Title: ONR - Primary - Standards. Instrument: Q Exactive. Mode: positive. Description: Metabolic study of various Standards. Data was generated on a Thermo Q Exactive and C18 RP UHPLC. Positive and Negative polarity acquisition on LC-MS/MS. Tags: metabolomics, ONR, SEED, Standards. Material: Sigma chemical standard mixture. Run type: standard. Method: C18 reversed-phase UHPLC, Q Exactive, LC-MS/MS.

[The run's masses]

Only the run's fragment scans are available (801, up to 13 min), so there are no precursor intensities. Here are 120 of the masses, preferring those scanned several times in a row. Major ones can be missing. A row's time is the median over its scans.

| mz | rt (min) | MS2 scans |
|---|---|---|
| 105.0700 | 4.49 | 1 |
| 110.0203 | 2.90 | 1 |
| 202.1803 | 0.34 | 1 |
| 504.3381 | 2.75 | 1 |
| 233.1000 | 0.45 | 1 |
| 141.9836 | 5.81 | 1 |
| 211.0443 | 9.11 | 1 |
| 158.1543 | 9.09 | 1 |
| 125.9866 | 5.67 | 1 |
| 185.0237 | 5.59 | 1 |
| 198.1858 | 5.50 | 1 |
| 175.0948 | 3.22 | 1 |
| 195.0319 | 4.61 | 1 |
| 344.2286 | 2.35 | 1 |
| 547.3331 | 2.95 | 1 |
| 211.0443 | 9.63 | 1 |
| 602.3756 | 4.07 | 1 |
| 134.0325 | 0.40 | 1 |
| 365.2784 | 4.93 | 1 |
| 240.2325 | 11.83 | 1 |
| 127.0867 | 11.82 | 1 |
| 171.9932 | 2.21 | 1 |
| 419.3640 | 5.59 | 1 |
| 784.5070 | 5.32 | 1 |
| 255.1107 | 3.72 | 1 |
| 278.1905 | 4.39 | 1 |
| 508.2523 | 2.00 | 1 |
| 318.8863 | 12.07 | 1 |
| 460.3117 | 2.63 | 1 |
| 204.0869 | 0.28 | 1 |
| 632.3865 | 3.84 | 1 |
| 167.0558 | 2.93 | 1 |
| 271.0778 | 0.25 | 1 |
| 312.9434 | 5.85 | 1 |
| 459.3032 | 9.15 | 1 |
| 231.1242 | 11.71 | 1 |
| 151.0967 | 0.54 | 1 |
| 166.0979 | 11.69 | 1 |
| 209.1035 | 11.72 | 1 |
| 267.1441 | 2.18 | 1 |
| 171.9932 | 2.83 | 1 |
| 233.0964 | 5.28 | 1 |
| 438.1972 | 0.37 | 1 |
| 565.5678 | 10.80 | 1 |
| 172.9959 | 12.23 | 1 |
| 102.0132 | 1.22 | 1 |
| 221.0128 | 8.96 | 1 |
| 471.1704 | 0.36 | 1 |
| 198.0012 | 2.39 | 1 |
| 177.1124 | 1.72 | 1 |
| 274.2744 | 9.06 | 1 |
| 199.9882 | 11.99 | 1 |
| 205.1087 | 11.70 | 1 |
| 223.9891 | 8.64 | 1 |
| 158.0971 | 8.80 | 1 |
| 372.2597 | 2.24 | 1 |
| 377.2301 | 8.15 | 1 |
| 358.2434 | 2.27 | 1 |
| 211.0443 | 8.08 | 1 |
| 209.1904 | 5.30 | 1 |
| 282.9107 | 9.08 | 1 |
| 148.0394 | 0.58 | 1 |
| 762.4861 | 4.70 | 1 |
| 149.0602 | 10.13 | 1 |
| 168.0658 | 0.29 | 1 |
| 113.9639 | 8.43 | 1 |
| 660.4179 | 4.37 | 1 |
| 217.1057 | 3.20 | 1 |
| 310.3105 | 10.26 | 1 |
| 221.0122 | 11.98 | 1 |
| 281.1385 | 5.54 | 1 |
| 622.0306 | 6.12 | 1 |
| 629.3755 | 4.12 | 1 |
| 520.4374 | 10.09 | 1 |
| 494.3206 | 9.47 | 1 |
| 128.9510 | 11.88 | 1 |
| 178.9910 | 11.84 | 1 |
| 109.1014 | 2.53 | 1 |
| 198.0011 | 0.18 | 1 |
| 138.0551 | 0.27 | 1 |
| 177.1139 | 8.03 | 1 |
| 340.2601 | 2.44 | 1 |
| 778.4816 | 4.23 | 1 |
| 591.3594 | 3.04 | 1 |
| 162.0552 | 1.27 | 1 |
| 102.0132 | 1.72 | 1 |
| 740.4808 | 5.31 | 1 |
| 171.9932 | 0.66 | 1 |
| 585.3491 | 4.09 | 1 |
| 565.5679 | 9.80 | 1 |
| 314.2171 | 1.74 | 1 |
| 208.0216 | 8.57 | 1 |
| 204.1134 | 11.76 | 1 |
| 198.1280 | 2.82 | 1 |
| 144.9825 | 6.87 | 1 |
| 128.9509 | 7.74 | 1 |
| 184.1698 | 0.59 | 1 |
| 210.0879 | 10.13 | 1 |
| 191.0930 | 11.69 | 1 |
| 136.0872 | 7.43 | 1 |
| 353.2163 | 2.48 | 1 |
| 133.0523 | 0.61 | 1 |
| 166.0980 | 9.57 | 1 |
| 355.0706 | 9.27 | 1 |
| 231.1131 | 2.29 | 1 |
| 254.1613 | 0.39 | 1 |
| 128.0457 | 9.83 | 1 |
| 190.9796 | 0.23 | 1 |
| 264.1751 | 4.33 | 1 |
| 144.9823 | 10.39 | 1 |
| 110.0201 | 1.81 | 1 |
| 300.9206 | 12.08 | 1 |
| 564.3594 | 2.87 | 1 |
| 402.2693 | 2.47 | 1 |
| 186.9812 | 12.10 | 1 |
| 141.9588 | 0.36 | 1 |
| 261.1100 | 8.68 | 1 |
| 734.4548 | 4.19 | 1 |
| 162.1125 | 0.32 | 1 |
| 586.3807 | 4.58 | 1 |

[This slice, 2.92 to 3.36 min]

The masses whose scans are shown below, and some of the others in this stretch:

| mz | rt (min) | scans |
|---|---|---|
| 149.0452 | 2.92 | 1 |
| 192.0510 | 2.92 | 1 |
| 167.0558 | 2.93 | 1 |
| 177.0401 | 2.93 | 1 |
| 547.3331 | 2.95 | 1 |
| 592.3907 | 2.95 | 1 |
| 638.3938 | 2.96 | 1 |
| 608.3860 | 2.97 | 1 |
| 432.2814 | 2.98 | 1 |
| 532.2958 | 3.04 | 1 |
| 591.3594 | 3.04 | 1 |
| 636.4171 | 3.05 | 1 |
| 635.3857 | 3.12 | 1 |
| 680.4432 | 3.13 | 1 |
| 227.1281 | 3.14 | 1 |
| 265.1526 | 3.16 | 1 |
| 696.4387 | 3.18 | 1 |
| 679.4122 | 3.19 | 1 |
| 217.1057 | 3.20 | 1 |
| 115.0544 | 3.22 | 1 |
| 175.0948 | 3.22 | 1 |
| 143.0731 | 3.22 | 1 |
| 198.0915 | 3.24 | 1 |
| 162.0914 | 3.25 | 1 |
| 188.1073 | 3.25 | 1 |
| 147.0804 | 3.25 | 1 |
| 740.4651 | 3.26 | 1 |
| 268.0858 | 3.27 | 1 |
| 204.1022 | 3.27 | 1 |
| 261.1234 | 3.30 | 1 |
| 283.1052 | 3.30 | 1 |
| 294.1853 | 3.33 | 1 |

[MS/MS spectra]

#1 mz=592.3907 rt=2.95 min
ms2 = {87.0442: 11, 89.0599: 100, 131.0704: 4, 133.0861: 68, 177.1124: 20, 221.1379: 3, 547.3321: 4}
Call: C26H58NO13+; most likely C26H54O13 as [M+NH4]+. No structure assigned. Estimated probability 0.77. Likely class: Organooxygen compounds.
Chance of each structure for C26H54O13 [M+NH4]+: 0.43 CCOCCOCCOCCOCCOCCOCCOCCOCCOCCOCCOCCOCCO; 0.05 OCCOCCOCCOCCOCCOCCCCOCCOCCOCCOCCOCCOCCO; 0.52 not listed
Peak formulas, by exact mass: 87.0442: C4H7O2+; 89.0599: C4H9O2+; 131.0704: C6H11O3+; 133.0861: C6H13O3+; 177.1124: C8H17O4+

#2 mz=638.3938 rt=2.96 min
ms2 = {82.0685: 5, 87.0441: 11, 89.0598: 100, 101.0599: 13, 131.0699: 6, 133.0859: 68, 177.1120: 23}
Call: C27H60NO15+; most likely C27H56O15 as [M+NH4]+. No structure assigned. Estimated probability 0.95. Likely class: Glycerolipids.
Chance of each structure for C27H56O15 [M+NH4]+: 0.11 OCCOCCOCCOCCOCCOCCOCCOCCOCCOCCOCCOCOCCOCCO; 0.10 OCCOCCOCCOCCOCCOCCOCC(O)COCCOCCOCCOCCOCCOCCO (in silico); 0.79 not listed
Peak formulas, by exact mass: 87.0441: C4H7O2+; 89.0598: C4H9O2+; 101.0599: C5H9O2+; 131.0699: C6H11O3+; 133.0859: C6H13O3+; 177.1120: C8H17O4+

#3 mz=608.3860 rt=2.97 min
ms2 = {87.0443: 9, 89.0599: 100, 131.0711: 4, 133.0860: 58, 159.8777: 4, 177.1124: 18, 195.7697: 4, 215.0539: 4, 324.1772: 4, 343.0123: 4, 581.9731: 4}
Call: HO-PEG13-OH, OCCOCCOCCOCCOCCOCCOCCOCCOCCOCCOCCOCCOCCO; C26H54O14, [M+NH4]+. No standard was run. Estimated probability 0.96. Likely class: Organooxygen compounds.
Chance of each structure for C26H54O14 [M+NH4]+: 0.96 HO-PEG13-OH, OCCOCCOCCOCCOCCOCCOCCOCCOCCOCCOCCOCCOCCO; 0.04 not listed
Peak formulas, by exact mass: 87.0443: C4H7O2+; 89.0599: C4H9O2+ (piece *CCOCCO); 131.0711: C6H11O3+; 133.0860: C6H13O3+ (piece *CCOCCOCCO); 177.1124: C8H17O4+ (piece *CCOCCOCCOCCO)

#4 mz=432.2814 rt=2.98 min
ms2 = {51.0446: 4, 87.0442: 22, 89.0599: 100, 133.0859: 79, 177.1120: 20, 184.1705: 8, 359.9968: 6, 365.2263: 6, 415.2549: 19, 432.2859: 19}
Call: Likely Nonaethylene glycol, OCCOCCOCCOCCOCCOCCOCCOCCOCCO (C18H38O10, [M+NH4]+). Estimated probability 0.87. Likely class: Organooxygen compounds.
Chance of each structure for C18H38O10 [M+NH4]+: 0.87 Nonaethylene glycol, OCCOCCOCCOCCOCCOCCOCCOCCOCCO; 0.13 not listed
Peak formulas, by exact mass: 87.0442: C4H7O2+; 89.0599: C4H9O2+ (piece *CCOCCO); 133.0859: C6H13O3+ (piece *CCOCCOCCO); 177.1120: C8H17O4+ (piece *CCOCCOCCOCCO); 184.1705: C11H22NO+; 415.2549: C18H39O10+ loss of NH3; 432.2859: C18H42NO10+ precursor

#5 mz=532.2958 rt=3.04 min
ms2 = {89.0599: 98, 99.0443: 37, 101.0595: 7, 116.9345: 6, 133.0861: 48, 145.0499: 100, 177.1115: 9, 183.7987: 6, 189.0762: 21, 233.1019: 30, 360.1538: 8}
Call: C22H46NO13+; most likely C22H42O13 as [M+NH4]+. No structure assigned. Estimated probability 0.98.
Chance of each structure for C22H42O13 [M+NH4]+: 0.16 O=C(O)CCC(=O)OCCOCCOCCOCCOCCOCCOCCOCCOCCO (in silico); 0.84 not listed
Peak formulas, by exact mass: 89.0599: C4H9O2+; 99.0443: C5H7O2+; 101.0595: C5H9O2+; 133.0861: C6H13O3+; 145.0499: C6H9O4+; 177.1115: C8H17O4+; 189.0762: C8H13O5+; 233.1019: C10H17O6+

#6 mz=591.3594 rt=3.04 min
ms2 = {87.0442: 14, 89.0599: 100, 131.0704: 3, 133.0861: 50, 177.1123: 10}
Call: Appears at about the same time as scan 3, and the two masses fit one molecule, C26H54O14, as [M+NH4]+ there and [M+H]+ here. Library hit: HO-PEG13-OH; C26H54O14; [M+H]+; O(CCOCCO)CCOCCOCCOCCOCCOCCOCCOCCOCCOCCOCCO. Isomers are not excluded.
Peak formulas, by exact mass: 87.0442: C4H7O2+; 89.0599: C4H9O2+ (piece *CCOCCO); 131.0704: C6H11O3+; 133.0861: C6H13O3+ (piece *CCOCCOCCO); 177.1123: C8H17O4+ (piece *CCOCCOCCOCCO)

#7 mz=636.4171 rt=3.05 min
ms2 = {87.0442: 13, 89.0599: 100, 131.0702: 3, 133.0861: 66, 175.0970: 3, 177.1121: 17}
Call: C28H62NO14+; most likely C28H58O14 as [M+NH4]+. No structure assigned. Estimated probability 0.94. Likely class: Organooxygen compounds.
Chance of each structure for C28H58O14 [M+NH4]+: 0.19 CCOCCOCCOCCOCCOCCOCCOCCOCCOCCOCCOCCOCCOCCO; 0.13 OCCOCCOCCOCCOCCOCCOCCCCOCCOCCOCCOCCOCCOCCO (in silico); 0.68 not listed
Peak formulas, by exact mass: 87.0442: C4H7O2+; 89.0599: C4H9O2+; 133.0861: C6H13O3+; 177.1121: C8H17O4+

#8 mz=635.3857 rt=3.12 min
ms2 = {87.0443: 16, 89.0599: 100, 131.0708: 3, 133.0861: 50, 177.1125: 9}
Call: Likely HO-PEG14-OH, OCCOCCOCCOCCOCCOCCOCCOCCOCCOCCOCCOCCOCCOCCO (C28H58O15, [M+H]+). Estimated probability 0.83. Likely class: Organooxygen compounds.
Chance of each structure for C28H58O15 [M+H]+: 0.83 HO-PEG14-OH, OCCOCCOCCOCCOCCOCCOCCOCCOCCOCCOCCOCCOCCOCCO; 0.17 not listed
Peak formulas, by exact mass: 87.0443: C4H7O2+; 89.0599: C4H9O2+ (piece *CCOCCO); 133.0861: C6H13O3+ (piece *CCOCCOCCO); 177.1125: C8H17O4+ (piece *CCOCCOCCOCCO)

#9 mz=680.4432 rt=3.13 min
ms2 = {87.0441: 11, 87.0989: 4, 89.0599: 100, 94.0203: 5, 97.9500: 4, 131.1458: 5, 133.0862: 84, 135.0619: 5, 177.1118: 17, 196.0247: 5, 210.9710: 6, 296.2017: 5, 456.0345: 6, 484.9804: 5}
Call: [M+NH4]+ of C30H62O15; a weak lead is OCCOCCOCCOCCOCCOCCOCCCCOCCOCCOCCOCCOCCOCCOCCO or something close to it. Estimated probability 0.52. Likely class: Organooxygen compounds.
Peak formulas, by exact mass: 87.0441: C4H7O2+; 89.0599: C4H9O2+; 133.0862: C6H13O3+; 177.1118: C8H17O4+; 196.0247: C8H6NO5+; 296.2017: C20H26NO+

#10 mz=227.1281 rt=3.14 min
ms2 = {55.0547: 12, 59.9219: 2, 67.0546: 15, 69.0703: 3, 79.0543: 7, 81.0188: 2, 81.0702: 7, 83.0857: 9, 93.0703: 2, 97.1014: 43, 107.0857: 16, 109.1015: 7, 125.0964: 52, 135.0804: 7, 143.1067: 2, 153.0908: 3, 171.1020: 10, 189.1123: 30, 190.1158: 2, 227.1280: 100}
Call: Composition C12H19O4+; not identified further. Estimated probability 1.00.
Peak formulas, by exact mass: 55.0547: C4H7+; 67.0546: C5H7+; 69.0703: C5H9+; 79.0543: C6H7+; 81.0702: C6H9+; 83.0857: C6H11+; 97.1014: C7H13+; 107.0857: C8H11+; 109.1015: C8H13+; 125.0964: C8H13O+; 135.0804: C9H11O+ loss of C3H8O3; 153.0908: C9H13O2+ loss of C3H6O2; 171.1020: C9H15O3+ loss of C3H4O; 189.1123: C9H17O4+ loss of C3H2; 227.1280: C12H19O4+ precursor

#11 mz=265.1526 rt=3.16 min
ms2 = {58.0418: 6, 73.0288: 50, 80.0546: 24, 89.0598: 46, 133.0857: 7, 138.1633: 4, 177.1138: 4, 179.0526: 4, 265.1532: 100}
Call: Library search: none. Formula: undetermined. By mass alone: 89.0598 C4H9O2+, 73.0288 C3H5O2+. Possible markers: 89.0598 (polyethylene glycol unit).

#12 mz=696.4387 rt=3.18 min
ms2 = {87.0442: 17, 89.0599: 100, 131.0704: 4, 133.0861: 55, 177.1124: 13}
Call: Likely HO-PEG15-OH, OCCOCCOCCOCCOCCOCCOCCOCCOCCOCCOCCOCCOCCOCCOCCO (C30H62O16, [M+NH4]+). Estimated probability 0.89. Likely class: Organooxygen compounds.
Chance of each structure for C30H62O16 [M+NH4]+: 0.89 HO-PEG15-OH, OCCOCCOCCOCCOCCOCCOCCOCCOCCOCCOCCOCCOCCOCCOCCO; 0.11 not listed
Peak formulas, by exact mass: 87.0442: C4H7O2+; 89.0599: C4H9O2+ (piece *CCOCCO); 131.0704: C6H11O3+; 133.0861: C6H13O3+ (piece *CCOCCOCCO); 177.1124: C8H17O4+ (piece *CCOCCOCCOCCO)

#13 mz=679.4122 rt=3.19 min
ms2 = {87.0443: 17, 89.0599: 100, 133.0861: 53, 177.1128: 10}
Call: Comes out with scan 12, and together they fit one molecule, C30H62O16, as [M+NH4]+ there and [M+H]+ here. Likely HO-PEG15-OH, OCCOCCOCCOCCOCCOCCOCCOCCOCCOCCOCCOCCOCCOCCOCCO (C30H62O16, [M+H]+). Estimated probability 0.86. Likely class: Organooxygen compounds.
Chance of each structure for C30H62O16 [M+H]+: 0.86 HO-PEG15-OH, OCCOCCOCCOCCOCCOCCOCCOCCOCCOCCOCCOCCOCCOCCOCCO; 0.14 not listed
Peak formulas, by exact mass: 87.0443: C4H7O2+; 89.0599: C4H9O2+ (piece *CCOCCO); 133.0861: C6H13O3+ (piece *CCOCCOCCO); 177.1128: C8H17O4+ (piece *CCOCCOCCOCCO)

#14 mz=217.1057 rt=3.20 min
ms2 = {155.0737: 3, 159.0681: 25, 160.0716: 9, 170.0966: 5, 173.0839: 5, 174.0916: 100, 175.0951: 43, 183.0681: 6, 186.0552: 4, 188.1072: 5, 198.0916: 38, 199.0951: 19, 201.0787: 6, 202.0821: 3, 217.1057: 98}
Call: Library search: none. Formula: undetermined. Mass differences fit H2O to 199.0951.

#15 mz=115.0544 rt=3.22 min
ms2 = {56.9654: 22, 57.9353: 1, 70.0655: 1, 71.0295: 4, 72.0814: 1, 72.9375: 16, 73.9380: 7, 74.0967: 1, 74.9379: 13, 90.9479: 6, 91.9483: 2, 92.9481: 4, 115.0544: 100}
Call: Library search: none. Formula: undetermined.

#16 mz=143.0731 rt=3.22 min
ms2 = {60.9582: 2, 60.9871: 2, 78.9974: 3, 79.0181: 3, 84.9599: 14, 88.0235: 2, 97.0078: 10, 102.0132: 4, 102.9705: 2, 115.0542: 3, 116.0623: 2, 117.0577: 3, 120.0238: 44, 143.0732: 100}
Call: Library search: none. Formula: undetermined. By mass alone: 115.0542 C9H7+.

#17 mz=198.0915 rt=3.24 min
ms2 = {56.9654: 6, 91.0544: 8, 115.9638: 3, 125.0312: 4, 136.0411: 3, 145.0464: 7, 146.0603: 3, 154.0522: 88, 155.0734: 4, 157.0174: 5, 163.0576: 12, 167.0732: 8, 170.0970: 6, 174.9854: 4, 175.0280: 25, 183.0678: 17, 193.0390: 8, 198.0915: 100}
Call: Best ion formula, uncertain: C13H12NO+. The call may need more than this one scan.

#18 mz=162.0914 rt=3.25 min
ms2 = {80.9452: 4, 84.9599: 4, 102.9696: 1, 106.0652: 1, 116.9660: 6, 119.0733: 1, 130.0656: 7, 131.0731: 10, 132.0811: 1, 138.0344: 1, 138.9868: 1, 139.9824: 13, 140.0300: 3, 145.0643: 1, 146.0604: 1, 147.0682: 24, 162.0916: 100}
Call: C10H12NO+; most likely C10H11NO as [M+H]+. No structure assigned. Estimated probability 0.70.
Peak formulas, by exact mass: 106.0652: C7H8N+ loss of C3H4O; 130.0656: C9H8N+ loss of CH4O; 131.0731: C9H9N+•; 146.0604: C9H8NO+ loss of CH4; 147.0682: C9H9NO+•; 162.0916: C10H12NO+ precursor

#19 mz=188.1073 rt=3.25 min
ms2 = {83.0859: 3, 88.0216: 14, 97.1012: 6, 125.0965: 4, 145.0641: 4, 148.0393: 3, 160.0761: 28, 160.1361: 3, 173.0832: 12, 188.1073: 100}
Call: C12H14NO+; most likely C12H13NO as [M+H]+. No structure assigned. Estimated probability 0.91.
Chance of each structure for C12H13NO [M+H]+: 0.12 1-azatricyclo[7.3.1.05,13]trideca-3,5,7,9(13)-tetraen-4-ol, OC1=CCN2CCCc3cccc1c32; 0.06 3-methyl-8,9-dihydro-7H-pyrano[3,2-e]indole, Cn1ccc2c3c(ccc21)OCCC3; 0.82 not listed
Peak formulas, by exact mass: 83.0859: C6H11+; 145.0641: C10H9O+ loss of C2H5N; 160.0761: C10H10NO+ loss of C2H4; 173.0832: C11H11NO+•; 188.1073: C12H14NO+ precursor

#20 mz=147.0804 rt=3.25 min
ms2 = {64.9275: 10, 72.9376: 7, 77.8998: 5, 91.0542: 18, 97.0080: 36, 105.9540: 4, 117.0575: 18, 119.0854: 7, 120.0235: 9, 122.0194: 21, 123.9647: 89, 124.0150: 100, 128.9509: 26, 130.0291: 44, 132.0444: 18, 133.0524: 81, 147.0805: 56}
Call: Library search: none. Formula: undetermined. By mass alone: 119.0854 C9H11+, 91.0542 C7H7+. Possible markers: 91.0542 (benzyl or tropylium).

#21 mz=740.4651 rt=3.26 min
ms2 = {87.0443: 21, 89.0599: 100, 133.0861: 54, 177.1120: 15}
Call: Likely HO-PEG16-OH, OCCOCCOCCOCCOCCOCCOCCOCCOCCOCCOCCOCCOCCOCCOCCOCCO (C32H66O17, [M+NH4]+). Estimated probability 0.83. Likely class: Organooxygen compounds.
Chance of each structure for C32H66O17 [M+NH4]+: 0.83 HO-PEG16-OH, OCCOCCOCCOCCOCCOCCOCCOCCOCCOCCOCCOCCOCCOCCOCCOCCO; 0.17 not listed
Peak formulas, by exact mass: 87.0443: C4H7O2+; 89.0599: C4H9O2+ (piece *CCOCCO); 133.0861: C6H13O3+ (piece *CCOCCOCCO); 177.1120: C8H17O4+ (piece *CCOCCOCCOCCO)

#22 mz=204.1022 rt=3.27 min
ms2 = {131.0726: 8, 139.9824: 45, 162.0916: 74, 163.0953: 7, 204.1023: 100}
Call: C12H14NO2+; most likely C12H13NO2 as [M+H]+. No structure assigned. Estimated probability 0.76.
Chance of each structure for C12H13NO2 [M+H]+: 0.26 (3-cyano-2,4,6-trimethylphenyl) acetate, CC(=O)Oc1c(C)cc(C)c(C#N)c1C; 0.74 not listed
Peak formulas, by exact mass: 131.0726: C9H9N+•; 162.0916: C10H12NO+ loss of C2H2O; 204.1023: C12H14NO2+ precursor

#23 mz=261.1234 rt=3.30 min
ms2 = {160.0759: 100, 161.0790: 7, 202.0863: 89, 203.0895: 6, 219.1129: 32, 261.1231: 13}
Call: Tentatively N-Acetyl-5-acetoxytryptamine, CC(=O)NCCc1c[nH]c2ccc(OC(C)=O)cc12 (C14H16N2O3, [M+H]+). Estimated probability 0.64.
Chance of each structure for C14H16N2O3 [M+H]+: 0.64 N-Acetyl-5-acetoxytryptamine, CC(=O)NCCc1c[nH]c2ccc(OC(C)=O)cc12; 0.36 not listed
Peak formulas, by exact mass: 160.0759: C10H10NO+; 202.0863: C12H12NO2+ loss of C2H5NO; 219.1129: C12H15N2O2+ loss of C2H2O; 261.1231: C14H17N2O3+ precursor

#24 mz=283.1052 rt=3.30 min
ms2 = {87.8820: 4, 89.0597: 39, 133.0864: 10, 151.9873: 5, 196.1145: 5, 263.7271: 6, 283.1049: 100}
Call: Comes out with scan 23, and together they fit one molecule, C14H16N2O3, as [M+H]+ there and [M+Na]+ here. From this scan alone: [M+Na]+ of C14H16N2O3; a weak lead is cyclo(tyrosyl-prolyl), O=C1NC(Cc2ccc(O)cc2)C(=O)N2CCCC12 or something close to it. Estimated probability 0.64. Likely class: Carboxylic acids and derivatives.

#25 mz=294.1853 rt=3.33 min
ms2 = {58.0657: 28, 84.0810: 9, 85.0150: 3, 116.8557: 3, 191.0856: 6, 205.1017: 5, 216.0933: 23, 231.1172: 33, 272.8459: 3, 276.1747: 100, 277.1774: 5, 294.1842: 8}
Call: Likely E-10-Hydroxyamitriptyline, CN(C)CCC=C1c2ccccc2CC(O)c2ccccc21 (C20H23NO, [M+H]+). Estimated probability 0.72. Likely class: Dibenzocycloheptenes.
Chance of each structure for C20H23NO [M+H]+: 0.72 E-10-Hydroxyamitriptyline, CN(C)CCC=C1c2ccccc2CC(O)c2ccccc21; 0.05 CN(C)CCCC1(O)c2ccccc2C=Cc2ccccc21; 0.23 not listed
Peak formulas, by exact mass: 58.0657: C3H8N+ dimethyliminium; 84.0810: C5H10N+; 191.0856: C15H11+; 205.1017: C16H13+ loss of C4H11NO; 216.0933: C17H12+•; 231.1172: C18H15+; 276.1747: C20H22N+ loss of H2O; 294.1842: C20H24NO+ precursor

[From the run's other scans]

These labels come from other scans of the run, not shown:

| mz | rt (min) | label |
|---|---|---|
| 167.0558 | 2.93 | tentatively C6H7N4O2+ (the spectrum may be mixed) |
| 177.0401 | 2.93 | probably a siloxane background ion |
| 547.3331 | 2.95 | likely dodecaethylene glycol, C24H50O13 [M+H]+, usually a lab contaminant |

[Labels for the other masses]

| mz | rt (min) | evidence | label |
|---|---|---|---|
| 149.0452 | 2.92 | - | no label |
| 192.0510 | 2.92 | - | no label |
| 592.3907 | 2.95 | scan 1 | probably C26H54O13 [M+NH4]+, in a PEG-type series, so probably a contaminant |
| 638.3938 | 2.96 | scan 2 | probably C27H56O15 [M+NH4]+ |
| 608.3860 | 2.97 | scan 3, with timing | probably [M+NH4]+ of the molecule that gives 591.3594 (putatively HO-PEG13-OH), usually a lab contaminant |
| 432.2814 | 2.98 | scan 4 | likely Nonaethylene glycol, C18H38O10 [M+NH4]+, usually a lab contaminant |
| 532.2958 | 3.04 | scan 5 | probably C22H42O13 [M+NH4]+ |
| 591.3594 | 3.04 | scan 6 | putatively HO-PEG13-OH, C26H54O14 [M+H]+, usually a lab contaminant |
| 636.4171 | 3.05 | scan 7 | probably C28H58O14 [M+NH4]+, in a PEG-type series, so probably a contaminant |
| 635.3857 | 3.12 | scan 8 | likely HO-PEG14-OH, C28H58O15 [M+H]+, usually a lab contaminant |
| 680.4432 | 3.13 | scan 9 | tentatively OCCOCCOCCOCCOCCOCCOCCCCOCCOCCOCCOCCOCCOCCOCCO or an isomer, C30H62O15 [M+NH4]+, usually a lab contaminant |
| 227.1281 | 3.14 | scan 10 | C12H19O4+ |
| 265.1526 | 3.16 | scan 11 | no label |
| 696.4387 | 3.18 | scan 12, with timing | probably [M+NH4]+ of the molecule that gives 679.4122 (likely HO-PEG15-OH), usually a lab contaminant |
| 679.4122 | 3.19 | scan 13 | likely HO-PEG15-OH, C30H62O16 [M+H]+, usually a lab contaminant |
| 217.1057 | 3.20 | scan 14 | no label |
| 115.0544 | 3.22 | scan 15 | no label |
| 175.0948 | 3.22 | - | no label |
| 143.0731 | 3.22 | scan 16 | no label |
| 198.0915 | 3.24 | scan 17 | tentatively C13H12NO+ |
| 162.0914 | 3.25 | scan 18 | probably C10H11NO [M+H]+ |
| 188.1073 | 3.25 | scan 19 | probably C12H13NO [M+H]+ |
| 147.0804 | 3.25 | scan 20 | no label |
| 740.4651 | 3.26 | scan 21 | likely HO-PEG16-OH, C32H66O17 [M+NH4]+, usually a lab contaminant |
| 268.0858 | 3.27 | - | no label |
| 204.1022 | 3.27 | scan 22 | probably C12H13NO2 [M+H]+ |
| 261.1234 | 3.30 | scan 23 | tentatively N-Acetyl-5-acetoxytryptamine, C14H16N2O3 [M+H]+ |
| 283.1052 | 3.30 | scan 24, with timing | tentatively cyclo(tyrosyl-prolyl) or an isomer, C14H16N2O3 [M+Na]+, though it may just be [M+Na]+ of the molecule that gives 261.1234 (tentatively N-Acetyl-5-acetoxytryptamine) |
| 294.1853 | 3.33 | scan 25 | likely E-10-Hydroxyamitriptyline, C20H23NO [M+H]+ |

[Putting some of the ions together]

- At 3.04 min, 2 masses probably come from one molecule, putatively HO-PEG13-OH (C26H54O14), usually a lab contaminant: 591.3594 [M+H]+ and 608.3860 [M+NH4]+.
- At 3.19 min, 2 masses probably come from one molecule, likely HO-PEG15-OH (C30H62O16), usually a lab contaminant: 679.4122 [M+H]+ and 696.4387 [M+NH4]+.